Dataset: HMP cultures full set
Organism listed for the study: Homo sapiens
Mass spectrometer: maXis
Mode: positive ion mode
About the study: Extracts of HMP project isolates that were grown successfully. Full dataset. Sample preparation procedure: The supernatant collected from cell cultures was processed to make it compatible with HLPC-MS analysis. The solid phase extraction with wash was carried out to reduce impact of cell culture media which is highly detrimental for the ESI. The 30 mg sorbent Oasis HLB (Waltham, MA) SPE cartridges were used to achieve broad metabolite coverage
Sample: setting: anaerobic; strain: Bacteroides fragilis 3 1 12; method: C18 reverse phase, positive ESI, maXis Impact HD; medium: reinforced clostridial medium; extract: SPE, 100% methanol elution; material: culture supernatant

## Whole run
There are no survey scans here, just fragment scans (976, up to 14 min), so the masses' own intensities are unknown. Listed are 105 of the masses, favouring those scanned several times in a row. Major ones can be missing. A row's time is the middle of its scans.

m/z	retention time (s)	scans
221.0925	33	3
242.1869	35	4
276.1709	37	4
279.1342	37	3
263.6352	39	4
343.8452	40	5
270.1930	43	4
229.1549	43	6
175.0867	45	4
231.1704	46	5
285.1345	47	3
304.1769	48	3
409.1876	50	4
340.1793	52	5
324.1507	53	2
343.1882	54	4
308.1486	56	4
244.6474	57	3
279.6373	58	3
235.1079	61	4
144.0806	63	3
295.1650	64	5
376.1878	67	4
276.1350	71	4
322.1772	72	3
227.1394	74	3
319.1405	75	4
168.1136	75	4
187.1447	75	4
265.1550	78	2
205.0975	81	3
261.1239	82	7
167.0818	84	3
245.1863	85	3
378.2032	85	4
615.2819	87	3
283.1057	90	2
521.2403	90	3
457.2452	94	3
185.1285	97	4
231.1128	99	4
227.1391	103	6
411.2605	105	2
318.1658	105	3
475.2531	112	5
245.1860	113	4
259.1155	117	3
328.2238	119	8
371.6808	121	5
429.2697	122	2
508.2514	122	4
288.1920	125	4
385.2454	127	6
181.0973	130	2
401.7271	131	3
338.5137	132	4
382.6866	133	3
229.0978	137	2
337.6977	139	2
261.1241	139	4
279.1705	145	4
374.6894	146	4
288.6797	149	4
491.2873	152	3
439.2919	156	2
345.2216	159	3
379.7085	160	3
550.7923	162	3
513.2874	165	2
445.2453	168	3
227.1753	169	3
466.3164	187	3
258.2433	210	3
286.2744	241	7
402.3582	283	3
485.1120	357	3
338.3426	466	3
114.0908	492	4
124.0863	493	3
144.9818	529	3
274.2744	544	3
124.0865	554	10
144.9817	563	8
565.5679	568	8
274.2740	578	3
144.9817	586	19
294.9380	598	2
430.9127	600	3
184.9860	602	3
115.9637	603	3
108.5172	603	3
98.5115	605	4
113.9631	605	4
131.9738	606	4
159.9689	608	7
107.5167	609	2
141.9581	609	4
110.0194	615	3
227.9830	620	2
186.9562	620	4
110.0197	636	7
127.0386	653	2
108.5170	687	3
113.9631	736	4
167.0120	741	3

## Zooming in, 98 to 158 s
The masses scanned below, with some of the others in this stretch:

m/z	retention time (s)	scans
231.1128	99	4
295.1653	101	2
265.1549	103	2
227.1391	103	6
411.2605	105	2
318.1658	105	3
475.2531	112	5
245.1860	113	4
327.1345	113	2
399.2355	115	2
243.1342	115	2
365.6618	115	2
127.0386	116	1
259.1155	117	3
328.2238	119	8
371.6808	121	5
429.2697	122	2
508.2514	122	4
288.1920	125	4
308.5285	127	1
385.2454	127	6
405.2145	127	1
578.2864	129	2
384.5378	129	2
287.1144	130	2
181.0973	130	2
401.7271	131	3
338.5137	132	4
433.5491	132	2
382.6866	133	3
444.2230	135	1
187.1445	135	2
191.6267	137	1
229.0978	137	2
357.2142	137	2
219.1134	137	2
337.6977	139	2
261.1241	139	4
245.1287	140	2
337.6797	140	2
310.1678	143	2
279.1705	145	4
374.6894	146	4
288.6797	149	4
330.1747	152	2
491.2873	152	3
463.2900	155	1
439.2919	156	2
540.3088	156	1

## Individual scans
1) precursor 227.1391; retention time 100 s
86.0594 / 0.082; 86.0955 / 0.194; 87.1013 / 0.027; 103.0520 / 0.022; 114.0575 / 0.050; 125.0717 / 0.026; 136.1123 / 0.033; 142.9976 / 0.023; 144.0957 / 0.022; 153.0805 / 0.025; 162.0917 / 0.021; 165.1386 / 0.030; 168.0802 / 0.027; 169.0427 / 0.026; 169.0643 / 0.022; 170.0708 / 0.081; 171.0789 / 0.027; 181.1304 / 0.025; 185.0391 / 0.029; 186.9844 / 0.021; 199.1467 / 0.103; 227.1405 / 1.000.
Small ions: 165.1386 C10H17N2+, 136.1123 C9H14N+, 125.0717 C6H9N2O+, 86.0955 C5H12N+, 86.0594 C4H8NO+. Often a marker: 86.0955 (leucine or isoleucine immonium); isomers are possible.

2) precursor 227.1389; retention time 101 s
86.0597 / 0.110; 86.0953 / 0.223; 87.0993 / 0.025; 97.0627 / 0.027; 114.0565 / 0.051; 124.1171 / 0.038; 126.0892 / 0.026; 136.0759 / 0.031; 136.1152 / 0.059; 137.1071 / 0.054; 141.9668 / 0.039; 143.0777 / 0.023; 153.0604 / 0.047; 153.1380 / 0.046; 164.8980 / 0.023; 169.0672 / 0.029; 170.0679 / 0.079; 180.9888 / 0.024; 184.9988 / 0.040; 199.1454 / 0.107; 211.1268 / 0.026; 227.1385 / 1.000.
Ion C11H19N2O3+, likely [M+H]+ of C11H18N2O3; structure open.

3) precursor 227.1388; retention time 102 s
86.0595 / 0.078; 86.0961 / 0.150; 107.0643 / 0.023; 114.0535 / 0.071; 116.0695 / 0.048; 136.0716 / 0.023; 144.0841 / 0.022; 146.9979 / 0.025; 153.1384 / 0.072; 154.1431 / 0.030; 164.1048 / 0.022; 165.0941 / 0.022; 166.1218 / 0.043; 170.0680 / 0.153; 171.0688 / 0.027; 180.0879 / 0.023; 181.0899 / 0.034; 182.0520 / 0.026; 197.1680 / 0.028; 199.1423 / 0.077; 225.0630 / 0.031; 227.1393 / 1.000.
Ion C11H19N2O3+, likely [M+H]+ of C11H18N2O3; structure open. Confidence 0.81. Likely class: Carboxylic acids and derivatives.
Fragment ions: 227.1393 C11H19N2O3+ (precursor); 199.1423 C10H19N2O2+; 180.0879 C9H12N2O2+•; 170.0680 C7H10N2O3+•; 166.1218 C10H16NO+; 153.1384 C9H17N2+; 116.0695 C5H10NO2+; 114.0535 C5H8NO2+; 86.0961 C5H12N+; 86.0595 C4H8NO+

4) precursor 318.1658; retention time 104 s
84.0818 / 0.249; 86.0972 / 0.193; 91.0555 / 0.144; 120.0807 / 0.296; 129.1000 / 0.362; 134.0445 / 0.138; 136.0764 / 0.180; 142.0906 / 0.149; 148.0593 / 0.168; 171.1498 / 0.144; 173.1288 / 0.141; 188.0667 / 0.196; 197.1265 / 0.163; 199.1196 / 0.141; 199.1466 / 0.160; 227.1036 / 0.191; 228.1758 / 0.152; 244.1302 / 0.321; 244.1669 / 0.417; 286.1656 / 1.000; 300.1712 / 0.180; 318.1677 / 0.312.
Best ion formula, uncertain: C13H24N3O6+. This scan alone may not settle the call.

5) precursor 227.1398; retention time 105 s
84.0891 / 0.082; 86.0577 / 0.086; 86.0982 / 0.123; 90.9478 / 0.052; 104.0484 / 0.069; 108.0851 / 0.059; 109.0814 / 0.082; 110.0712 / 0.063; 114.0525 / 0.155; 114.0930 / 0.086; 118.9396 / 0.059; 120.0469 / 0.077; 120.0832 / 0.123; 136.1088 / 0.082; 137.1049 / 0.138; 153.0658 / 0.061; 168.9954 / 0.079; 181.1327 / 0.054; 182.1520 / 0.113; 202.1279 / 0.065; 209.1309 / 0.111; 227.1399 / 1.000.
Best ion formula, uncertain: C11H19N2O3+.

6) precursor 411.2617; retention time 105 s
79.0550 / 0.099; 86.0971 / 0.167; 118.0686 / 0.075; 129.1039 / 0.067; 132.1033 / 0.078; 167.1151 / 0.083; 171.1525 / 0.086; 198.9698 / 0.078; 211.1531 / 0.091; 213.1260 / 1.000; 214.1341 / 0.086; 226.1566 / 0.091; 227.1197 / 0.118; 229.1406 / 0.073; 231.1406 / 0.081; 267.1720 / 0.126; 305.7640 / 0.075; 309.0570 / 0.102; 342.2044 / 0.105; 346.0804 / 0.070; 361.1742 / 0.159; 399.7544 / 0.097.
Best ion formula, uncertain: C25H35N2O3+. This scan alone may not settle the call. Confidence 0.78.
Fragment ions: 342.2044 C21H28NO3+; 267.1720 C19H23O+; 226.1566 C16H20N+; 213.1260 C15H17O+; 86.0971 C5H12N+; 79.0550 C6H7+

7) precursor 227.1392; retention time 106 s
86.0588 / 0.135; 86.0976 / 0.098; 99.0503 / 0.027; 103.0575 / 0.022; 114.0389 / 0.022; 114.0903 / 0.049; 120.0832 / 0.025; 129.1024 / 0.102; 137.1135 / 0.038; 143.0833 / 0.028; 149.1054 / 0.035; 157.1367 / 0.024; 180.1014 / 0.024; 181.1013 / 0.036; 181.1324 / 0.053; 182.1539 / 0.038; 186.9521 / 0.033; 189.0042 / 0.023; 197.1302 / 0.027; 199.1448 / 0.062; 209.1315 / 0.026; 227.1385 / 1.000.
Composition C11H19N2O3+; not identified further.

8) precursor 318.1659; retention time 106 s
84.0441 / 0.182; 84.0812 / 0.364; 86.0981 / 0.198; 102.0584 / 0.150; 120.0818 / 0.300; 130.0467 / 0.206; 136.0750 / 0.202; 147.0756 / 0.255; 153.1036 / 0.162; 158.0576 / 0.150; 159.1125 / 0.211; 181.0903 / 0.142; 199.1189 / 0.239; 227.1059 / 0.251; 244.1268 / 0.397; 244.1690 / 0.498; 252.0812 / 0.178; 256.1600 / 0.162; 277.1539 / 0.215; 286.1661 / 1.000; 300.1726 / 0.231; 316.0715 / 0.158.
Best ion formula, uncertain: C13H24N3O6+. The call may need more than this one scan.

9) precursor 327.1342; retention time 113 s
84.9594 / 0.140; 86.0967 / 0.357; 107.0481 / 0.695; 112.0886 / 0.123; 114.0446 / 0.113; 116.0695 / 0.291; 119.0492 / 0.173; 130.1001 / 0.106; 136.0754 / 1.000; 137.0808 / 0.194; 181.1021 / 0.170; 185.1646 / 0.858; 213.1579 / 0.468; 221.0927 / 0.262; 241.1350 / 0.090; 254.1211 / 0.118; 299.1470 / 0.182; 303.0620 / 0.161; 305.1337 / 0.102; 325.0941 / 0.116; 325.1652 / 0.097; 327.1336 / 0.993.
Likely O=C1NC(Cc2ccc(O)cc2)C(=O)NC1Cc1ccc(O)cc1 or a close isomer (C18H18N2O4, [M+H]+). Confidence 0.74. Likely class: Carboxylic acids and derivatives.
Fragment ions: 327.1336 C18H19N2O4+ (precursor); 221.0927 C11H13N2O3+; 136.0754 C8H10NO+; 119.0492 C8H7O+; 116.0695 C5H10NO2+; 107.0481 C7H7O+; 86.0967 C5H12N+

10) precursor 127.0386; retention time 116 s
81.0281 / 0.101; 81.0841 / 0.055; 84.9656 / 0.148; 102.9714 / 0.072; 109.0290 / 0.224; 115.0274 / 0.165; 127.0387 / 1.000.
Best ion formula, uncertain: C6H7O3+.

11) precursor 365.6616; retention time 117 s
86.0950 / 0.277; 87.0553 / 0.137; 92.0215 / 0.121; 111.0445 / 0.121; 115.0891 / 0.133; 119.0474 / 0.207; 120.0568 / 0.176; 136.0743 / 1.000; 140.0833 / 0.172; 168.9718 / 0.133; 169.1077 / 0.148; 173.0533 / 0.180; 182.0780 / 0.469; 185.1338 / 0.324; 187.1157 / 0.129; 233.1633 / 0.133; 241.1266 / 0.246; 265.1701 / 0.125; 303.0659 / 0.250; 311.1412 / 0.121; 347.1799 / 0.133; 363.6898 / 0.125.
Small ions: 111.0445 C6H7O2+, 87.0553 C3H7N2O+, 86.0950 C5H12N+. Often a marker: 86.0950 (leucine or isoleucine immonium); isomers are possible.

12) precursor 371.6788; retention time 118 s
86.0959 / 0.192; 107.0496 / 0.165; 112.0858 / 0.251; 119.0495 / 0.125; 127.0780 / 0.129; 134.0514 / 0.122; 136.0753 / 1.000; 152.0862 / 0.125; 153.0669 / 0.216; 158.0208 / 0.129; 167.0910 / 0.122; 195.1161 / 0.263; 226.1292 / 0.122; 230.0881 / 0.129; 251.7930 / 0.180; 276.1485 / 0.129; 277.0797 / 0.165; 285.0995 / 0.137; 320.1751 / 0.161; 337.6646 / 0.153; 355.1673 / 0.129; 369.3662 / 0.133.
Small ions: 107.0496 C7H7O+, 86.0959 C5H12N+. Often a marker: 86.0959 (leucine or isoleucine immonium); isomers are possible.

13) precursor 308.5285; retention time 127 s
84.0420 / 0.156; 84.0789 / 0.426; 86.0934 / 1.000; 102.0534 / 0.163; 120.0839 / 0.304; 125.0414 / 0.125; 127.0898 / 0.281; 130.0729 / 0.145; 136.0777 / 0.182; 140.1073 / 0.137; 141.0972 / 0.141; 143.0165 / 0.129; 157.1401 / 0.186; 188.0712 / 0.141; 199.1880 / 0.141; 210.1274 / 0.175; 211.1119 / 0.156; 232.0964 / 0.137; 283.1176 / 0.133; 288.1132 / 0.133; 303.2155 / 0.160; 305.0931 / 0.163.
Small ions: 102.0534 C4H8NO2+.

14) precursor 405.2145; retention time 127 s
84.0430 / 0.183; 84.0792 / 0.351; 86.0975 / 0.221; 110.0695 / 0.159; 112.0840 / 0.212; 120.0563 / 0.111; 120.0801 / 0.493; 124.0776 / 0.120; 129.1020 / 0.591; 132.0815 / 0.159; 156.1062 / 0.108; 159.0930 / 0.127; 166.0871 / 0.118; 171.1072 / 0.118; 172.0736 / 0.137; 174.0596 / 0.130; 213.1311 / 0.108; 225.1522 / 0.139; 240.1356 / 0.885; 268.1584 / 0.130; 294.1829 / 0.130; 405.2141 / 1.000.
Best ion formula, uncertain: C20H29N4O5+. This scan alone may not settle the call. Confidence 0.79.
Fragment ions: 405.2141 C20H29N4O5+ (precursor); 225.1522 C16H19N+•; 132.0815 C9H10N+; 129.1020 C6H13N2O+; 120.0801 C8H10N+

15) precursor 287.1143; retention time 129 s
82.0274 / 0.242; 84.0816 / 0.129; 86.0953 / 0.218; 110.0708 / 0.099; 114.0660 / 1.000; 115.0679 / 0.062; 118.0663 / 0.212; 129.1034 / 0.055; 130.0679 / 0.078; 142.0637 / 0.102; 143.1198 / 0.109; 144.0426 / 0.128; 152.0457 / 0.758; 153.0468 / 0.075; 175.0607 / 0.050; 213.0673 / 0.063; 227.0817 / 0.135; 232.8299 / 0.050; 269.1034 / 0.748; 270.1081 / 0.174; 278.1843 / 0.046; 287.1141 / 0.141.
Ion C14H15N4O3+, likely [M+H]+ of C14H14N4O3; structure open. Confidence 0.74.
Fragment ions: 287.1141 C14H15N4O3+ (precursor); 269.1034 C14H13N4O2+; 227.0817 C13H11N2O2+; 175.0607 C8H7N4O+; 152.0457 C6H6N3O2+; 144.0426 C7H4N4+•; 142.0637 C10H8N+; 114.0660 C4H8N3O+; 110.0708 C5H8N3+; 84.0816 C5H10N+

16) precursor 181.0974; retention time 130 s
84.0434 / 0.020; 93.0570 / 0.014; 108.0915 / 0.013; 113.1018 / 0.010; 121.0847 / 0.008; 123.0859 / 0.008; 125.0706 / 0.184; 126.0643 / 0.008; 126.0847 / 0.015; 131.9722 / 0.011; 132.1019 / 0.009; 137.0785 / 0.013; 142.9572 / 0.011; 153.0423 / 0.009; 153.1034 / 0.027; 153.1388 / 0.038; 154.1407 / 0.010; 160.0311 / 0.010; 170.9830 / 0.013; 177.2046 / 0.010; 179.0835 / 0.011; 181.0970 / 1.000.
Best ion formula, uncertain: C9H13N2O2+. Possibly formed in the source. Confidence 0.79.
Fragment ions: 181.0970 C9H13N2O2+ (precursor); 125.0706 C6H9N2O+; 84.0434 C4H6NO+

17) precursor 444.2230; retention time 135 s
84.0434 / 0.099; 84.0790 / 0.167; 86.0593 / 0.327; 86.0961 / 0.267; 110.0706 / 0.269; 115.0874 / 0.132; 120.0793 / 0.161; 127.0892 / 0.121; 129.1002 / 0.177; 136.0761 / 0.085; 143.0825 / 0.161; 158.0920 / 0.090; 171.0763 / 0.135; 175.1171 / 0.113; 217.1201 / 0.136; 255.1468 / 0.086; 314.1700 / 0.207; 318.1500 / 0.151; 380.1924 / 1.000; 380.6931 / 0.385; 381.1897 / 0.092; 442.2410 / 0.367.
Small ions: 136.0761 C8H10NO+, 115.0874 C5H11N2O+, 86.0961 C5H12N+, 86.0593 C4H8NO+. Often a marker: 86.0961 (leucine or isoleucine immonium); isomers are possible.

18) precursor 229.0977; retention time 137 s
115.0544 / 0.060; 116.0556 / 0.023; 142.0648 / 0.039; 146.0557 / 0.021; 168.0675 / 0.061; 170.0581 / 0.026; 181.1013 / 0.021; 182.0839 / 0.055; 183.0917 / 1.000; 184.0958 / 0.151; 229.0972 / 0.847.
[M+H]+ of C13H12N2O2, probably CC1=NC(C(=O)O)Cc2c1[nH]c1ccccc21. Confidence 0.72.
Candidates for C13H12N2O2 [M+H]+, with the chance of each: CC1=NC(C(=O)O)Cc2c1[nH]c1ccccc21, p=0.72; none of these, p=0.28
Fragment ions: 229.0972 C13H13N2O2+ (precursor); 183.0917 C12H11N2+; 115.0544 C9H7+

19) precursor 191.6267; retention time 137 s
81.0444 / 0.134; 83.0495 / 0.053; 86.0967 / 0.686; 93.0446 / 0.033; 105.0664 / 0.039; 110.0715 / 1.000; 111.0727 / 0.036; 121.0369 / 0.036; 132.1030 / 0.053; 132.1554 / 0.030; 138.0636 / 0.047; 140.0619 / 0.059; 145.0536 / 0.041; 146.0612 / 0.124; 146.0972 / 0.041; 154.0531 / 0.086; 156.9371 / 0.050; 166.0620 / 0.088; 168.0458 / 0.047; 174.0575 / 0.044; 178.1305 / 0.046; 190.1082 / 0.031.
Unassigned.

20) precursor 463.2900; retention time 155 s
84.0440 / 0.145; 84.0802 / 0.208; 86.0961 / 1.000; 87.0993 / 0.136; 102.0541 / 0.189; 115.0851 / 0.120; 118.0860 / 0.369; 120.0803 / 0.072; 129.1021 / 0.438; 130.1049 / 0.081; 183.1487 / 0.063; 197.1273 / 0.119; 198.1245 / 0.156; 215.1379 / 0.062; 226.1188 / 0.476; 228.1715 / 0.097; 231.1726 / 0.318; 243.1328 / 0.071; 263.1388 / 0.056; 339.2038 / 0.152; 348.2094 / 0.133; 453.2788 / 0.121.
Small ions: 120.0803 C8H10N+, 118.0860 C5H12NO2+, 115.0851 C5H11N2O+, 102.0541 C4H8NO2+, 86.0961 C5H12N+, 84.0802 C5H10N+, 84.0440 C4H6NO+. Often a marker: 86.0961 (leucine or isoleucine immonium), 84.0802 (lysine or pipecolate immonium); isomers are possible.

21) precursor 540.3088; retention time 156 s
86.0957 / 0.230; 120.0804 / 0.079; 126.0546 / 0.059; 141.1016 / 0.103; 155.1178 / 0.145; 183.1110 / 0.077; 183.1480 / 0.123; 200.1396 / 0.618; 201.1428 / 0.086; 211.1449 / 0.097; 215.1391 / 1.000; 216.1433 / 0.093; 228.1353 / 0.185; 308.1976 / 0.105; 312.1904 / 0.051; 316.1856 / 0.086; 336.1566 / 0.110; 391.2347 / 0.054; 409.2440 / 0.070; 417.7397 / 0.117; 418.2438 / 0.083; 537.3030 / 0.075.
Small ions: 120.0804 C8H10N+, 86.0957 C5H12N+. Often a marker: 86.0957 (leucine or isoleucine immonium); isomers are possible.

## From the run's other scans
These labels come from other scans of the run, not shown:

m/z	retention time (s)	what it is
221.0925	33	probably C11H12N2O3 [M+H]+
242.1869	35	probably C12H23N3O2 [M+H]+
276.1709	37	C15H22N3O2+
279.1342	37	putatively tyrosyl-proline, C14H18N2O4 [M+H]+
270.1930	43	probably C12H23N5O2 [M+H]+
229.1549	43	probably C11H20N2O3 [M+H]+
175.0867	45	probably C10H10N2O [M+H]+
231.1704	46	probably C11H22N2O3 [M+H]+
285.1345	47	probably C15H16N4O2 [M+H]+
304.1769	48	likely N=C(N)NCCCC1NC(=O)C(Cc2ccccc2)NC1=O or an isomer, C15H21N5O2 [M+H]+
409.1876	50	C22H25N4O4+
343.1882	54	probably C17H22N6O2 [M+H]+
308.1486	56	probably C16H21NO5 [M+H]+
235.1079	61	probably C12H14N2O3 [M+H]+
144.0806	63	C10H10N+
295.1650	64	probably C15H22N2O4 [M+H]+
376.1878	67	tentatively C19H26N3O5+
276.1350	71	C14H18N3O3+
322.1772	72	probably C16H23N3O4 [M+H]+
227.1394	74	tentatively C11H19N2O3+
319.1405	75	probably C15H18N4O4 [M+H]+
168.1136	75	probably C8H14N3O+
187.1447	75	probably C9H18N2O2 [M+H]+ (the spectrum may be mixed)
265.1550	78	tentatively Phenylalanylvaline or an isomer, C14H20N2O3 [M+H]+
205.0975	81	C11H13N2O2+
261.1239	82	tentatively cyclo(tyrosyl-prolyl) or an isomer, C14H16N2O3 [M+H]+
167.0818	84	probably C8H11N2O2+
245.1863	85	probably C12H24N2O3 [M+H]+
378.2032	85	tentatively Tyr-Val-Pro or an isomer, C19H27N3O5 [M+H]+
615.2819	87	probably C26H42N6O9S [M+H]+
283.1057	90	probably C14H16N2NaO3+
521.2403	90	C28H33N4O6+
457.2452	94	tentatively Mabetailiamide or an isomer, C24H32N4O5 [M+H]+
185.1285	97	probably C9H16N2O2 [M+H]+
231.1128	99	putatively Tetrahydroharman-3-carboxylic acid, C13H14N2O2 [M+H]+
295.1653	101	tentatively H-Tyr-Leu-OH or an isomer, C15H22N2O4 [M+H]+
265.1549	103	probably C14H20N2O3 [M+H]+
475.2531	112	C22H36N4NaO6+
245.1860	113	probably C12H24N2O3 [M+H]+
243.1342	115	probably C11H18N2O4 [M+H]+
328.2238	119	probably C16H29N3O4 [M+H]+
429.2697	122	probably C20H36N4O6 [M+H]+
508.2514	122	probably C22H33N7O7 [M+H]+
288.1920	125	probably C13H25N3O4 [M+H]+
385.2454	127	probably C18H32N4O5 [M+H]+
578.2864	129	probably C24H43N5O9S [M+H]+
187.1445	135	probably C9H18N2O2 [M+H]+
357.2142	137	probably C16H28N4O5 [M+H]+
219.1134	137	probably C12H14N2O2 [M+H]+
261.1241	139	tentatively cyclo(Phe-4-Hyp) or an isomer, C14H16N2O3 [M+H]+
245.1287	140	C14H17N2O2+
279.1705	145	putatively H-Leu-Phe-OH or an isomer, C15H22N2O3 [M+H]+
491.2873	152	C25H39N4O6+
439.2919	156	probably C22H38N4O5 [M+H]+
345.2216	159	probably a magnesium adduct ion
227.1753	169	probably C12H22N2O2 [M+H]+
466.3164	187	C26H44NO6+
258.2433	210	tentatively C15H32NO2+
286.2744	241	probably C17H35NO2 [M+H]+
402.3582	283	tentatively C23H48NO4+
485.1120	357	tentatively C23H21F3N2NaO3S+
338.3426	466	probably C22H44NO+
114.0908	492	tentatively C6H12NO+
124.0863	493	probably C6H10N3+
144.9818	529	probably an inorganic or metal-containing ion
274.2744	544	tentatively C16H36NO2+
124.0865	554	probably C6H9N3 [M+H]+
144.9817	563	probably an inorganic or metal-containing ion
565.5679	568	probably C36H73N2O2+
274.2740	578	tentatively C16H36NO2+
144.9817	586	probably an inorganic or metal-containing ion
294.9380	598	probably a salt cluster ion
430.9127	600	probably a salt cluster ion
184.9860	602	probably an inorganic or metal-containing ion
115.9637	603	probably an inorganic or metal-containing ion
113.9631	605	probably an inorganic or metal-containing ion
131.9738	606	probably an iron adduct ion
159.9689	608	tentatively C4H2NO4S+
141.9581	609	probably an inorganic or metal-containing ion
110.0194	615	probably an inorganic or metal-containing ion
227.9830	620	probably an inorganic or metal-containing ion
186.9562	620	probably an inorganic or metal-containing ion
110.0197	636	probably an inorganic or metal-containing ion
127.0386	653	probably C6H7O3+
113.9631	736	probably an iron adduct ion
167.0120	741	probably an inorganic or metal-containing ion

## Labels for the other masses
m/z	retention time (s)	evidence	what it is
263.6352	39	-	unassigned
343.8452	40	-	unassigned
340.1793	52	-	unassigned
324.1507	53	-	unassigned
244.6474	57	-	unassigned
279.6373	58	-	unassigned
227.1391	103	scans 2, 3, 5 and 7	probably C11H18N2O3 [M+H]+
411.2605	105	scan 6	tentatively C25H35N2O3+
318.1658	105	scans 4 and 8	tentatively C13H24N3O6+
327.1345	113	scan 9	likely O=C1NC(Cc2ccc(O)cc2)C(=O)NC1Cc1ccc(O)cc1 or an isomer, C18H18N2O4 [M+H]+
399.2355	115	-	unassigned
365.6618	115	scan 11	unassigned
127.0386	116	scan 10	tentatively C6H7O3+
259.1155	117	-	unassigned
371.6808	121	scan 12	unassigned
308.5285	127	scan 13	unassigned
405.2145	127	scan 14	tentatively C20H29N4O5+
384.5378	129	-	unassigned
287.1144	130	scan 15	probably C14H14N4O3 [M+H]+
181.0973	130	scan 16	tentatively C9H13N2O2+
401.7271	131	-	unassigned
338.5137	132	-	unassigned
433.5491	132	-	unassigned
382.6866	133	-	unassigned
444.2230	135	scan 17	unassigned
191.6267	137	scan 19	unassigned
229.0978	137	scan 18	likely CC1=NC(C(=O)O)Cc2c1[nH]c1ccccc21, C13H12N2O2 [M+H]+
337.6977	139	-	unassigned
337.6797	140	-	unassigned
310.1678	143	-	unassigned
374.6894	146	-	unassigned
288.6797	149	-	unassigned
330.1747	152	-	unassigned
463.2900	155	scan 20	unassigned
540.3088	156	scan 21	unassigned
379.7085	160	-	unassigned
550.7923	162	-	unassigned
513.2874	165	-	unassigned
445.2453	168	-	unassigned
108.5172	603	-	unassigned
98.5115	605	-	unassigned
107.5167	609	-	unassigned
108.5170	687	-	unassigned